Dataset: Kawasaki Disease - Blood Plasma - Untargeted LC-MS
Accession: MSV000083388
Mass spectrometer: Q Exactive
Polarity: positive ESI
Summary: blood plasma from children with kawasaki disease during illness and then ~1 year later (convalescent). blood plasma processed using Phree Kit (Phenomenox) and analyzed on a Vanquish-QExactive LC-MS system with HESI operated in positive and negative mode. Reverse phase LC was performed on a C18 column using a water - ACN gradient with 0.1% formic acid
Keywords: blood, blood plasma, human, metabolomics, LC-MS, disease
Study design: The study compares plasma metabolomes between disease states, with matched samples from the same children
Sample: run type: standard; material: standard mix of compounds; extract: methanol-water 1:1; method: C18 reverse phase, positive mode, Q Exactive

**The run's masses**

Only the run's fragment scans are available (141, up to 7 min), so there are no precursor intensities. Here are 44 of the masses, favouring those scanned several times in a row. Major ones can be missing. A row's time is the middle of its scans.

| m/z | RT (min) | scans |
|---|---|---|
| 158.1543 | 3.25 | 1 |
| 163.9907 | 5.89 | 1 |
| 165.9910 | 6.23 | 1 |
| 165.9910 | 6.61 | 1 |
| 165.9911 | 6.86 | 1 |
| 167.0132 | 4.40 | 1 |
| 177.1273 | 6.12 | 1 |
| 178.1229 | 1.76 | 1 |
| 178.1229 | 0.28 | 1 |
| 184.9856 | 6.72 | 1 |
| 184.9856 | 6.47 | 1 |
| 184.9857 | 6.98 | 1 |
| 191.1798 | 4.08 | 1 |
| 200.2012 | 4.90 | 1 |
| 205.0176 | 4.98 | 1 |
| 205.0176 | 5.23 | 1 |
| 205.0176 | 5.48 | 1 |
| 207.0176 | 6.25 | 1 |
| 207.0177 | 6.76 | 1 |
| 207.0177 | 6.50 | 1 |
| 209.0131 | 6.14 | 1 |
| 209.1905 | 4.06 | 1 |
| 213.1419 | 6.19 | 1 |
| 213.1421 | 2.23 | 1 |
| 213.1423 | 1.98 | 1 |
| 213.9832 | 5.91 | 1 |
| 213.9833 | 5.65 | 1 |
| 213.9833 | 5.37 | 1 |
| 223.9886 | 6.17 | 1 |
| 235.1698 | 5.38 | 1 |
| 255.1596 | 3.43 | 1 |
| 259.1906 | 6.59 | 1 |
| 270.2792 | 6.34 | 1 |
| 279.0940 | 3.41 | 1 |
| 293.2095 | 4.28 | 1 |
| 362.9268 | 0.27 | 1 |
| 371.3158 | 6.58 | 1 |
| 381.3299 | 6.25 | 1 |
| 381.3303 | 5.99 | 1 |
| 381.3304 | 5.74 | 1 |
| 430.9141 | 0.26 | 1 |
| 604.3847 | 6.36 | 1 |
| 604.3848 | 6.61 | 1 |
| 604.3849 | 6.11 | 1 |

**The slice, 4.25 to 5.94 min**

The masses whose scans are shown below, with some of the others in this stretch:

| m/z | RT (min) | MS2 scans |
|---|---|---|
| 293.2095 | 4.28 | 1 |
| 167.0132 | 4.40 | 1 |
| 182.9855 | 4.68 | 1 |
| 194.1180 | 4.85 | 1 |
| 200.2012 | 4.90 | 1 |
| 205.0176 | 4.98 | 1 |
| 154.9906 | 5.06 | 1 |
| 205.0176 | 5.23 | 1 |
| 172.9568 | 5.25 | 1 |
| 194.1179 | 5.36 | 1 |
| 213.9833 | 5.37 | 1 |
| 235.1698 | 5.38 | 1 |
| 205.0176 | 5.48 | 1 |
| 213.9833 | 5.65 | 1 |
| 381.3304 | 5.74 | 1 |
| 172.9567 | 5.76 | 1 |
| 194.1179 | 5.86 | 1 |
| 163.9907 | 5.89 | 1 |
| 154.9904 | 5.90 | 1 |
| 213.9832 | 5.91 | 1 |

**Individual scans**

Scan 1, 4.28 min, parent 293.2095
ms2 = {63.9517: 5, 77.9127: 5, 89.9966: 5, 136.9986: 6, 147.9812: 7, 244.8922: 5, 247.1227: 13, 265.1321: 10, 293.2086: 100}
Best ion formula, uncertain: C16H30NaO3+. This ion alone may not settle the call.

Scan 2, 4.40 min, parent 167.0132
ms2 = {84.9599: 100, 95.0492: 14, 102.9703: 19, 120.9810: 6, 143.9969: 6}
Reads as inorganic or metal-containing ion.

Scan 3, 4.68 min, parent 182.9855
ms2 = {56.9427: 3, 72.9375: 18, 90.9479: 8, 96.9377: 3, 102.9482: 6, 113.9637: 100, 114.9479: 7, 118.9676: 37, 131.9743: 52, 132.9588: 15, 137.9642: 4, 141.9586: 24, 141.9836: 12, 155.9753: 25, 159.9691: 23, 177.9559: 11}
Reads as inorganic or metal-containing ion.

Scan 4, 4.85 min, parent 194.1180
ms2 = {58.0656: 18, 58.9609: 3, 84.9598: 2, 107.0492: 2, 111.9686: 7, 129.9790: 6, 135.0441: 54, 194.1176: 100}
Best ion formula, uncertain: C11H16NO2+. The call may need more than this one scan.
Possible structures for C11H16NO2 [M]+ (probability): (4-carboxyphenyl)methyl-trimethylazanium, C[N+](C)(C)Cc1ccc(C(=O)O)cc1, p=0.41; (3-carboxyphenyl)methyl-trimethylazanium, C[N+](C)(C)Cc1cccc(C(=O)O)c1, p=0.04; none of these, p=0.55
Fragment ions: 194.1176 = precursor; 135.0441 = C8H7O2+ (C3H9N lost); 107.0492 = C7H7O+ (C4H9NO lost); 58.0656 = C3H8N+

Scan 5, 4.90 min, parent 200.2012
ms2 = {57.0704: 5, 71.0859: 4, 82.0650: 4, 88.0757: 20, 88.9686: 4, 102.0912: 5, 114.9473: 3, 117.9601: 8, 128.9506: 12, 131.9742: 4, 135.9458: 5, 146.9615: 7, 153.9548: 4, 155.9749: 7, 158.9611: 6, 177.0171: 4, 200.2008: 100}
Tentatively Dodecanamide, CCCCCCCCCCCC(N)=O or a related isomer (C12H25NO, [M+H]+).

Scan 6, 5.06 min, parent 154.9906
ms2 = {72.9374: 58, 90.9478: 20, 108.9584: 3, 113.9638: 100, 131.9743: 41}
Reads as inorganic or metal-containing ion.

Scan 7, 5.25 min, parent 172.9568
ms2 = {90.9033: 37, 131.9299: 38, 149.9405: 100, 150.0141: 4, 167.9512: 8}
Reads as inorganic or metal-containing ion.

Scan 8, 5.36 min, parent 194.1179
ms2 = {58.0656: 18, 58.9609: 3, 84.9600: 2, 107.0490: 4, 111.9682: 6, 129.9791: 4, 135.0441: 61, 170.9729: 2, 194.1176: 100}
Best ion formula, uncertain: C11H16NO2+. The call may need more than this one scan.
Possible structures for C11H16NO2 [M]+ (probability): (4-carboxyphenyl)methyl-trimethylazanium, C[N+](C)(C)Cc1ccc(C(=O)O)cc1, p=0.41; (3-carboxyphenyl)methyl-trimethylazanium, C[N+](C)(C)Cc1cccc(C(=O)O)c1, p=0.04; none of these, p=0.55
Fragment ions: 194.1176 = precursor; 135.0441 = C8H7O2+ (C3H9N lost); 107.0490 = C7H7O+ (C4H9NO lost); 58.0656 = C3H8N+

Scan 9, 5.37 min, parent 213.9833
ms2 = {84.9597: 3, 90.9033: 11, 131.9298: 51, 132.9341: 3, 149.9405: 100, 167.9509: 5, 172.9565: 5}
Reads as inorganic or metal-containing ion.

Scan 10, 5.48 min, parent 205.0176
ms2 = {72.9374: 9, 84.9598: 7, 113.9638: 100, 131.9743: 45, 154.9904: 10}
Reads as inorganic or metal-containing ion.

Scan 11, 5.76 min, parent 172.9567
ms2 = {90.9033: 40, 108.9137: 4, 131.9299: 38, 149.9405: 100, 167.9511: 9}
Reads as inorganic or metal-containing ion.

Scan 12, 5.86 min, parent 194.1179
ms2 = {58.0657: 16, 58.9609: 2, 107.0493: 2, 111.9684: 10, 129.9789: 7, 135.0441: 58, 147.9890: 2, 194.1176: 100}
Best ion formula, uncertain: C11H16NO2+. The call may need more than this one scan.
Possible structures for C11H16NO2 [M]+ (probability): (4-carboxyphenyl)methyl-trimethylazanium, C[N+](C)(C)Cc1ccc(C(=O)O)cc1, p=0.41; (3-carboxyphenyl)methyl-trimethylazanium, C[N+](C)(C)Cc1cccc(C(=O)O)c1, p=0.04; none of these, p=0.55
Fragment ions: 194.1176 = precursor; 135.0441 = C8H7O2+ (C3H9N lost); 58.0657 = C3H8N+

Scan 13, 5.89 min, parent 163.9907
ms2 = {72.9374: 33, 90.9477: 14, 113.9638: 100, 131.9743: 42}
Reads as inorganic or metal-containing ion.

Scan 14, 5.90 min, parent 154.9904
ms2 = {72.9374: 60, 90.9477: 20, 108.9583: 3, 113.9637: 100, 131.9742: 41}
Reads as inorganic or metal-containing ion.

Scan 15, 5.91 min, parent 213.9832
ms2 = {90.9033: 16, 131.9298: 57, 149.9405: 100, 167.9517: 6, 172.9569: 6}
Reads as inorganic or metal-containing ion.

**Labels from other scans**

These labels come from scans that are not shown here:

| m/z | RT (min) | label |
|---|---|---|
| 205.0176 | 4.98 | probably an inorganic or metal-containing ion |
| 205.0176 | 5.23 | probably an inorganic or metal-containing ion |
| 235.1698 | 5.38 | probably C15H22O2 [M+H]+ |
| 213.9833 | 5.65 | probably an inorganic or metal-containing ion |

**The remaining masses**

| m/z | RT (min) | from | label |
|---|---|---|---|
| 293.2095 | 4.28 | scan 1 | tentatively C16H30NaO3+ |
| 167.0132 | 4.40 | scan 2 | probably an inorganic or metal-containing ion |
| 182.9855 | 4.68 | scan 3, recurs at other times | probably an inorganic or metal-containing ion (perhaps background, or a peak's tail) |
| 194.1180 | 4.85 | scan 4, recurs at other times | tentatively C11H16NO2+ (perhaps background, or a peak's tail) |
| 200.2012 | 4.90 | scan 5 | tentatively Dodecanamide or an isomer, C12H25NO [M+H]+, usually a lab contaminant |
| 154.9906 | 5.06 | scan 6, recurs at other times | probably an inorganic or metal-containing ion (perhaps background, or a peak's tail) |
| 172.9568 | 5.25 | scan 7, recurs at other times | probably an inorganic or metal-containing ion (perhaps background, or a peak's tail) |
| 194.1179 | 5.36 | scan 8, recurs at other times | tentatively C11H16NO2+ (perhaps background, or a peak's tail) |
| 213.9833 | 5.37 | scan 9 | probably an inorganic or metal-containing ion |
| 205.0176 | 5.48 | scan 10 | probably an inorganic or metal-containing ion |
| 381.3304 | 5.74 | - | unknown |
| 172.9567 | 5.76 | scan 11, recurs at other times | probably an inorganic or metal-containing ion (perhaps background, or a peak's tail) |
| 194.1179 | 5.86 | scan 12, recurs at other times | tentatively C11H16NO2+ (perhaps background, or a peak's tail) |
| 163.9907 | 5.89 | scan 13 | probably an inorganic or metal-containing ion |
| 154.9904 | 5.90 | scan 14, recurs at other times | probably an inorganic or metal-containing ion (perhaps background, or a peak's tail) |
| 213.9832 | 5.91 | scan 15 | probably an inorganic or metal-containing ion |